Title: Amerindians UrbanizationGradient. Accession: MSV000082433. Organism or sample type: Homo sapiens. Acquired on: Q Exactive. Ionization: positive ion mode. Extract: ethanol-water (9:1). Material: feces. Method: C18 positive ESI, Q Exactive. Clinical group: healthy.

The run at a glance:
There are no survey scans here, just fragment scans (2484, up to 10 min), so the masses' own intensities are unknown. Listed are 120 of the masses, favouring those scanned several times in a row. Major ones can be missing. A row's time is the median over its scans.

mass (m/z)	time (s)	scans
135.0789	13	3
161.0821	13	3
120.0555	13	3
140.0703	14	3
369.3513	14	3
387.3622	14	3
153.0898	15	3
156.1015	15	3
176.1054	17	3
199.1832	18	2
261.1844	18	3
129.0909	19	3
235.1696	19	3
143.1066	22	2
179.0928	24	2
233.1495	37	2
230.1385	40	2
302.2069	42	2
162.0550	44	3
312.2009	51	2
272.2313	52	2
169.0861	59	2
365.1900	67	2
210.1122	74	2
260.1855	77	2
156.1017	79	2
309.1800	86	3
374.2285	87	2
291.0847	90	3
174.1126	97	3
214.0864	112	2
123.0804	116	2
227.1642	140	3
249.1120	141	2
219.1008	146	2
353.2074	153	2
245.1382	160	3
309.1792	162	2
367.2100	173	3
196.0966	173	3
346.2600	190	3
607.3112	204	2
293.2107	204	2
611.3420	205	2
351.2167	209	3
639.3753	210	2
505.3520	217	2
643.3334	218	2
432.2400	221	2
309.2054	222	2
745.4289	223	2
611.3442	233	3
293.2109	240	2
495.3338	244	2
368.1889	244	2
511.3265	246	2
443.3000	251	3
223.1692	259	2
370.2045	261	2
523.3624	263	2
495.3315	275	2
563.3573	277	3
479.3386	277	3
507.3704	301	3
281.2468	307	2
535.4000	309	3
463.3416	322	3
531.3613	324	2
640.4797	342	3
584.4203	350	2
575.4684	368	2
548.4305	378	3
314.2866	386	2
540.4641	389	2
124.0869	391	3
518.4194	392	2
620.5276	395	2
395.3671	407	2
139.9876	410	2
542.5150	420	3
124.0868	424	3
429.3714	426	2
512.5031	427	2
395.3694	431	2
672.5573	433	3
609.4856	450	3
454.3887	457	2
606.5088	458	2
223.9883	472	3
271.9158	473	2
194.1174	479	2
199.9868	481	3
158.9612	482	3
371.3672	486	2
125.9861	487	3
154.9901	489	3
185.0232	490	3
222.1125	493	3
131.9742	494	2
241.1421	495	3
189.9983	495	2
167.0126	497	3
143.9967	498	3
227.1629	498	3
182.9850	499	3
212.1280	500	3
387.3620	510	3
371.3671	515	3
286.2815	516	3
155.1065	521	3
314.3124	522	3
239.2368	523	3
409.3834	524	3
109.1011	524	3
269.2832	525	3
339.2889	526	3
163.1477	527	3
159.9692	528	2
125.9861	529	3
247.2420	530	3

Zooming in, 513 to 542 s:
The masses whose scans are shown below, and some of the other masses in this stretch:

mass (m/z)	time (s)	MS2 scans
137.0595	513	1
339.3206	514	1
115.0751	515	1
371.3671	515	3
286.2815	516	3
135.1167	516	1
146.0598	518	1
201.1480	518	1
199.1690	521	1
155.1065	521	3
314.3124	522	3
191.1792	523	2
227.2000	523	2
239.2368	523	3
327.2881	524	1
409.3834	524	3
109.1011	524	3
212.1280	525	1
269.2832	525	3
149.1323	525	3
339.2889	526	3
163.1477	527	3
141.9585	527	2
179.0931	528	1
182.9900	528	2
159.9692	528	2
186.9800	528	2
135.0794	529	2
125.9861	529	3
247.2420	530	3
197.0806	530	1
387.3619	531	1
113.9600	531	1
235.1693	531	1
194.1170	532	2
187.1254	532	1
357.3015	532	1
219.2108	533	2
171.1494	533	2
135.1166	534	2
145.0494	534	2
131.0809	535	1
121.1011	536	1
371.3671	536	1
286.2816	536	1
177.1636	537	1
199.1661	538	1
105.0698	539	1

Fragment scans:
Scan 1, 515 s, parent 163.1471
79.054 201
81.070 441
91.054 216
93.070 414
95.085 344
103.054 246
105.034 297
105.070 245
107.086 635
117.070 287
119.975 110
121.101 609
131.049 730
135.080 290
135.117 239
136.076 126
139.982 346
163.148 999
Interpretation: Composition C12H19+; not identified further.
Annotated peaks:
- 79.054 C6H7+
- 81.070 C6H9+
- 91.054 C7H7+
- 93.070 C7H9+
- 95.085 C7H11+
- 105.070 C8H9+
- 107.086 C8H11+
- 163.148 C12H19+ (precursor)

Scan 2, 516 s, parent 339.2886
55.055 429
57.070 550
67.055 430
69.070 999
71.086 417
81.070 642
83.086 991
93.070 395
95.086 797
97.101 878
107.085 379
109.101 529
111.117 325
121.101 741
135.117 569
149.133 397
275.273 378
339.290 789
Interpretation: Likely formula C21H40O4 ([M+H-H2O]+, ion C21H39O3+). Class: Glycerolipids.
Annotated peaks:
- 55.055 C4H7+
- 57.070 C4H9+
- 67.055 C5H7+
- 69.070 C5H9+
- 71.086 C5H11+
- 81.070 C6H9+
- 83.086 C6H11+
- 93.070 C7H9+
- 95.086 C7H11+
- 97.101 C7H13+
- 107.085 C8H11+
- 109.101 C8H13+
- 111.117 C8H15+
- 149.133 C11H17+
- 275.273 C20H35+
- 339.290 C21H39O3+ (precursor)

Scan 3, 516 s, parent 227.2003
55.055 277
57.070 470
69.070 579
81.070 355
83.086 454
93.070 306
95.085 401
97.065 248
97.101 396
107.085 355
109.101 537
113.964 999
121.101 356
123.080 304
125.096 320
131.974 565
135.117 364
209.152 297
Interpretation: Likely formula C14H26O2 ([M+H]+, ion C14H27O2+).
Annotated peaks:
- 55.055 C4H7+
- 57.070 C4H9+
- 69.070 C5H9+
- 81.070 C6H9+
- 83.086 C6H11+
- 93.070 C7H9+
- 95.085 C7H11+
- 97.065 C6H9O+
- 97.101 C7H13+
- 107.085 C8H11+
- 109.101 C8H13+
- 123.080 C8H11O+
- 125.096 C8H13O+

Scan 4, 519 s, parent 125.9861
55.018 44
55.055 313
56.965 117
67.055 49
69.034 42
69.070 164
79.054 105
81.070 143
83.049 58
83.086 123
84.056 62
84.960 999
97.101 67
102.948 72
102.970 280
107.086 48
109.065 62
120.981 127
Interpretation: Likely inorganic or metal-containing ion. A better scan would help confirm this.

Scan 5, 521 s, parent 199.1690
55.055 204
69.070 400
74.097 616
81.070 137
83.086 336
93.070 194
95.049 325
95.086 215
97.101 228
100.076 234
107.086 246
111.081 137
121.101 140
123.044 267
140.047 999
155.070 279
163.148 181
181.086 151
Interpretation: Composition C12H23O2+; not identified further.
Annotated peaks:
- 55.055 C4H7+
- 69.070 C5H9+
- 81.070 C6H9+
- 83.086 C6H11+
- 93.070 C7H9+
- 95.049 C6H7O+
- 95.086 C7H11+
- 97.101 C7H13+
- 107.086 C8H11+
- 111.081 C7H11O+
- 163.148 C12H19+
Possible structures for C12H22O2 [M+H]+ (probability):
- 5-Dodecanolide, CCCCCCCC1CCCC(=O)O1 (0.10)
- something else (0.90)

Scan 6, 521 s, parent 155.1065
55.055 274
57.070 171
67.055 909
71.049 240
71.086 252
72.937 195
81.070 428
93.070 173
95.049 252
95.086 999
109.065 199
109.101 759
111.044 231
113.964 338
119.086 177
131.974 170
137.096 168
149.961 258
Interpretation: Likely formula C9H14O2 ([M+H]+, ion C9H15O2+).
Annotated peaks:
- 55.055 C4H7+
- 57.070 C4H9+
- 67.055 C5H7+
- 71.049 C4H7O+
- 71.086 C5H11+
- 81.070 C6H9+
- 93.070 C7H9+
- 95.049 C6H7O+
- 95.086 C7H11+
- 109.065 C7H9O+
- 109.101 C8H13+
- 111.044 C6H7O2+
- 119.086 C9H11+
- 137.096 C9H13O+

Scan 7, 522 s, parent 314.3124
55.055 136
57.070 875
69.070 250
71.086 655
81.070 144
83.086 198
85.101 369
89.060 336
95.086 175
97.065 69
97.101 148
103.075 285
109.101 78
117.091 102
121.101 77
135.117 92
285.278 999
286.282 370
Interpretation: Ion formula probably C20H41O2+. What was isolated is the M+1 isotope of that ion.

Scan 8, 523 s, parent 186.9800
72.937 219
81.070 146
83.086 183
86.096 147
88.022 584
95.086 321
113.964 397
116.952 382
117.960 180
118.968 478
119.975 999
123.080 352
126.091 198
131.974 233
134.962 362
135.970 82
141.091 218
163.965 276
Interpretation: Likely inorganic or metal-containing ion.

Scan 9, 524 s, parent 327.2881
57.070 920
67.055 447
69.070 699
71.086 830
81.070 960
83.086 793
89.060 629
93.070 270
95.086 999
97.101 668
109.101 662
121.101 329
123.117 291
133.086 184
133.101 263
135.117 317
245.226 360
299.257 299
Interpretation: A weak lead: MG 17:0, C20H40O4, [M+H-H2O]+.
Annotated peaks:
- 57.070 C4H9+
- 67.055 C5H7+
- 69.070 C5H9+
- 71.086 C5H11+
- 81.070 C6H9+
- 83.086 C6H11+
- 93.070 C7H9+
- 95.086 C7H11+
- 97.101 C7H13+
- 109.101 C8H13+
- 123.117 C9H15+
- 245.226 C18H29+
- 299.257 C18H35O3+

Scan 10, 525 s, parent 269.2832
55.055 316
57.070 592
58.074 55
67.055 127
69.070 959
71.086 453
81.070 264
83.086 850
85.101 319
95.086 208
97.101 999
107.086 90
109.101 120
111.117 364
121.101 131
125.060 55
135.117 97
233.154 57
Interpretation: A weak lead: FOH 18:1, C18H36O, [M+H]+.
Annotated peaks:
- 55.055 C4H7+
- 57.070 C4H9+
- 67.055 C5H7+
- 69.070 C5H9+
- 71.086 C5H11+
- 81.070 C6H9+
- 83.086 C6H11+
- 85.101 C6H13+
- 95.086 C7H11+
- 97.101 C7H13+
- 109.101 C8H13+
- 111.117 C8H15+

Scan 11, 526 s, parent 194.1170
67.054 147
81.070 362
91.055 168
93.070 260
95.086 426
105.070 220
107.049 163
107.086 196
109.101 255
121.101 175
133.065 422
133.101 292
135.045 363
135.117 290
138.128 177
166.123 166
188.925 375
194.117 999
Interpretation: Likely formula C11H15NO2 ([M+H]+, ion C11H16NO2+). A better scan would help confirm this.
Annotated peaks:
- 67.054 C5H7+
- 81.070 C6H9+
- 91.055 C7H7+
- 93.070 C7H9+
- 95.086 C7H11+
- 105.070 C8H9+
- 107.049 C7H7O+
- 107.086 C8H11+
- 109.101 C8H13+
- 133.065 C9H9O+
- 135.045 C8H7O2+
- 138.128 C9H16N+
- 166.123 C10H16NO+
- 194.117 C11H16NO2+ (precursor)
Possible structures for C11H15NO2 [M+H]+ (probability):
- 3,4-Methylenedioxy-N-methylamphetamine (MDMA), CNC(C)Cc1ccc2c(c1)OCO2 (0.14)
- something else (0.86)

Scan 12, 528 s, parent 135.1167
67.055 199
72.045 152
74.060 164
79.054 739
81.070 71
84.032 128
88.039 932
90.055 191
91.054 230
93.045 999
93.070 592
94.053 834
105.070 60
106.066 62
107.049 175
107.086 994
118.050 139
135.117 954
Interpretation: Composition C10H15+; not identified further.

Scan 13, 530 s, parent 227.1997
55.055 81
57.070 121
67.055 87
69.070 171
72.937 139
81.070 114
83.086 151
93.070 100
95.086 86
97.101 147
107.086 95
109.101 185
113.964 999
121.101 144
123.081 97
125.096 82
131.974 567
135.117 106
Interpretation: Likely formula C14H26O2 ([M+H]+, ion C14H27O2+). Much of the strong signal is not assigned to this ion.

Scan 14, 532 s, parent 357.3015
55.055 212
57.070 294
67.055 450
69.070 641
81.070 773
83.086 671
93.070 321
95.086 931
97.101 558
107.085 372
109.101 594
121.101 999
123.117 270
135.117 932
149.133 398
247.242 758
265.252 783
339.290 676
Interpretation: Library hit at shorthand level: MG 18:1 | C21H40O4 | [M+H]+. Compound class: monoacylglycerol.
Annotated peaks:
- 55.055 C4H7+
- 57.070 C4H9+
- 67.055 C5H7+
- 69.070 C5H9+
- 81.070 C6H9+
- 83.086 C6H11+
- 93.070 C7H9+
- 95.086 C7H11+
- 97.101 C7H13+
- 107.085 C8H11+
- 109.101 C8H13+
- 123.117 C9H15+
- 149.133 C11H17+
- 247.242 C18H31+
- 265.252 C18H33O+
- 339.290 C21H39O3+

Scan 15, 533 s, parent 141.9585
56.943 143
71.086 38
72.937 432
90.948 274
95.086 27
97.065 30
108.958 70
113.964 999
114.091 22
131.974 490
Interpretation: Likely inorganic or metal-containing ion.

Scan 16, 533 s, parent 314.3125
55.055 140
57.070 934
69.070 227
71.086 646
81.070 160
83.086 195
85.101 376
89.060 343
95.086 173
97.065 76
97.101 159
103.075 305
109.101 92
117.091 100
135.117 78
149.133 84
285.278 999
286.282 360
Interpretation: Ion formula probably C20H41O2+. What was isolated is the M+1 isotope of that ion.

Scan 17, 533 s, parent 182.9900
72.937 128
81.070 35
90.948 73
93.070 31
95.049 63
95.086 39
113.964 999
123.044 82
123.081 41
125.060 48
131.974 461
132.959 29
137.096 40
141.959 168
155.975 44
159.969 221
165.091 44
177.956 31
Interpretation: Likely inorganic or metal-containing ion. A better scan would help confirm this.

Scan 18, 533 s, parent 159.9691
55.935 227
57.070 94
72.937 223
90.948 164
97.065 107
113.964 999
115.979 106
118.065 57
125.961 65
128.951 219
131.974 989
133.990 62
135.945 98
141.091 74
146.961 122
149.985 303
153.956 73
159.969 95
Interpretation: Likely inorganic or metal-containing ion.

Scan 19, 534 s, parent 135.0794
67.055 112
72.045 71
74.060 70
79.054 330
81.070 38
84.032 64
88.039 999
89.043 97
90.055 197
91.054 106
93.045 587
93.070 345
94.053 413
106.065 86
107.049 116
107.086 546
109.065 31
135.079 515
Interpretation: Ion formula probably C9H11O+. May be an in-source fragment.

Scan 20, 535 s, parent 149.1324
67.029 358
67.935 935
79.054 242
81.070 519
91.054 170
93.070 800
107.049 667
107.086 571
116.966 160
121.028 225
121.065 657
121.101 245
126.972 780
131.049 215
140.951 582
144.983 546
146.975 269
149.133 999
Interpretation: Composition C11H17+; not identified further.

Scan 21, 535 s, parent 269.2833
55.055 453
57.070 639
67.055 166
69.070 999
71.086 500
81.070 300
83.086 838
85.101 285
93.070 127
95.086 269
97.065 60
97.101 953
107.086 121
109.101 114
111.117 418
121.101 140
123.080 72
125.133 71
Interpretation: A weak lead: FOH 18:1, C18H36O, [M+H]+.
Annotated peaks:
- 55.055 C4H7+
- 57.070 C4H9+
- 67.055 C5H7+
- 69.070 C5H9+
- 71.086 C5H11+
- 81.070 C6H9+
- 83.086 C6H11+
- 85.101 C6H13+
- 95.086 C7H11+
- 97.101 C7H13+
- 109.101 C8H13+
- 111.117 C8H15+
- 125.133 C9H17+

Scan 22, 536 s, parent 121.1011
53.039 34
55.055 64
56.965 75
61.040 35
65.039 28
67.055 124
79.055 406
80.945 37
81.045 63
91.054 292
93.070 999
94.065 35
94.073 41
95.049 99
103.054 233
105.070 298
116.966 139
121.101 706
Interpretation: Composition C9H13+; not identified further.
Annotated peaks:
- 55.055 C4H7+
- 67.055 C5H7+
- 79.055 C6H7+
- 91.054 C7H7+
- 93.070 C7H9+
- 105.070 C8H9+

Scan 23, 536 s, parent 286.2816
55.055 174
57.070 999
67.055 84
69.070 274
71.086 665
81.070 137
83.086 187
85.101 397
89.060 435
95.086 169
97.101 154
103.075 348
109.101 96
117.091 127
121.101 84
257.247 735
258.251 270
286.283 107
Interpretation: By mass alone: 85.101 C6H13+, 83.086 C6H11+, 81.070 C6H9+, 71.086 C5H11+, 69.070 C5H9+, 67.055 C5H7+, 57.070 C4H9+, 55.055 C4H7+. No formula scored well. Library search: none.

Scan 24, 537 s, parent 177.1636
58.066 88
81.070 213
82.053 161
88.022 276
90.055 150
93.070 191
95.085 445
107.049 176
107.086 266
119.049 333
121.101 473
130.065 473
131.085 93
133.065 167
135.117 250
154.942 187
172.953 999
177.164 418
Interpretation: Ion formula probably C13H21+. Much of the strong signal is not assigned to this ion.

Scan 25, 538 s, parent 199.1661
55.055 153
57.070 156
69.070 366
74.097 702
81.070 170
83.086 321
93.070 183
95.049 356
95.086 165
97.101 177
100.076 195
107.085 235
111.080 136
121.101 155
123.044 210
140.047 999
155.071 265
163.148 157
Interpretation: No formula scored well. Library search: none.

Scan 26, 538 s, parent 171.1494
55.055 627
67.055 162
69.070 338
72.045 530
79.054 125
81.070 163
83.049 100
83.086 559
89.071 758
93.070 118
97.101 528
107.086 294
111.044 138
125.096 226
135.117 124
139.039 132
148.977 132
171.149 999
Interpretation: Likely formula C9H18N2O ([M+H]+, ion C9H19N2O+).
Annotated peaks:
- 55.055 C4H7+
- 67.055 C5H7+
- 69.070 C5H9+
- 72.045 C3H6NO+
- 79.054 C6H7+
- 81.070 C6H9+
- 83.049 C5H7O+
- 83.086 C6H11+
- 89.071 C3H9N2O+
- 93.070 C7H9+
- 97.101 C7H13+
- 107.086 C8H11+
- 125.096 C8H13O+
- 171.149 C9H19N2O+ (precursor)

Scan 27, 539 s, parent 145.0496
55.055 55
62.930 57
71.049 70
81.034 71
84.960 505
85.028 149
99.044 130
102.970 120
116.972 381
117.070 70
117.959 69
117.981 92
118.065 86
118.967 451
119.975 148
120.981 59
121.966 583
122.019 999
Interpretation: Composition C6H9O4+; not identified further. Much of the strong signal is not assigned to this ion.

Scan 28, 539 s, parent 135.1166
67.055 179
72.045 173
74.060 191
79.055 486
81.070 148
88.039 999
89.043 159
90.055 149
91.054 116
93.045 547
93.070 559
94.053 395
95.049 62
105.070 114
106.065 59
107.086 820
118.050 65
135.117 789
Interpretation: Composition C10H15+; not identified further.

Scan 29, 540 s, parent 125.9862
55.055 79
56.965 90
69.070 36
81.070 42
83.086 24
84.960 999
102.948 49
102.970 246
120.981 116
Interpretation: Reads as calcium adduct ion (CaC3H4NO2+).

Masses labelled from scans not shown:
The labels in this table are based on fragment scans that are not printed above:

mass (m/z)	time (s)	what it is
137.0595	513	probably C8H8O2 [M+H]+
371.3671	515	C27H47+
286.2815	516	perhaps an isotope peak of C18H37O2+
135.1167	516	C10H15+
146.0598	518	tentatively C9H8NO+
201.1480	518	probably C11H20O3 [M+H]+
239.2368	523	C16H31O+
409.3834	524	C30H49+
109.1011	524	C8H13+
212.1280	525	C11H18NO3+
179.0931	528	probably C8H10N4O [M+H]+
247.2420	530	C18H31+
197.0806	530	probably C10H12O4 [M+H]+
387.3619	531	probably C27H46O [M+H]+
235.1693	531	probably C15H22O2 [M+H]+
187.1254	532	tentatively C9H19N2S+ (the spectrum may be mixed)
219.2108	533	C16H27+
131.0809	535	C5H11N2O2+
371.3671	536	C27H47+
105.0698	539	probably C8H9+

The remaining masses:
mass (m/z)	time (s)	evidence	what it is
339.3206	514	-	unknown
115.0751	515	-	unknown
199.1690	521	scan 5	C12H23O2+
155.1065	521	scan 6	probably C9H14O2 [M+H]+
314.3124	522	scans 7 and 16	perhaps an isotope peak of C20H41O2+
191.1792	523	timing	probably [M+H-2H2O]+ of the molecule that gives 227.2000 (C14H26O2)
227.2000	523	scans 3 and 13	probably C14H26O2 [M+H]+
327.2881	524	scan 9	tentatively MG 17:0, C20H40O4 [M+H-H2O]+
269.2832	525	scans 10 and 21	tentatively FOH 18:1, C18H36O [M+H]+
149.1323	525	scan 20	probably C11H17+
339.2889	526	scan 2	probably C21H40O4 [M+H-H2O]+
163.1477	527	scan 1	C12H19+
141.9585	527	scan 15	probably an inorganic or metal-containing ion
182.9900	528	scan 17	probably an inorganic or metal-containing ion
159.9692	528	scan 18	probably an inorganic or metal-containing ion
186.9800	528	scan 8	probably an inorganic or metal-containing ion
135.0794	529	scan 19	tentatively C9H11O+
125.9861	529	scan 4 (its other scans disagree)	probably an inorganic or metal-containing ion
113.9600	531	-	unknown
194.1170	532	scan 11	probably C11H15NO2 [M+H]+
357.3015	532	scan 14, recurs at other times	putatively MG 18:1, C21H40O4 [M+H]+ (perhaps background, or a peak's tail)
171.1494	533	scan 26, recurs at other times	probably C9H18N2O [M+H]+ (perhaps background, or a peak's tail)
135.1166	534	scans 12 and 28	probably C10H15+
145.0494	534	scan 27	probably C6H9O4+ (the spectrum may be mixed)
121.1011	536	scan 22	C9H13+
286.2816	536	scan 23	unknown
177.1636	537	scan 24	tentatively C13H21+ (the spectrum may be mixed)
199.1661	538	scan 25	unknown

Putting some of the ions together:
- At 523 s, 2 masses probably come from one molecule, C14H26O2: 227.2000 [M+H]+ and 191.1792 [M+H-2H2O]+.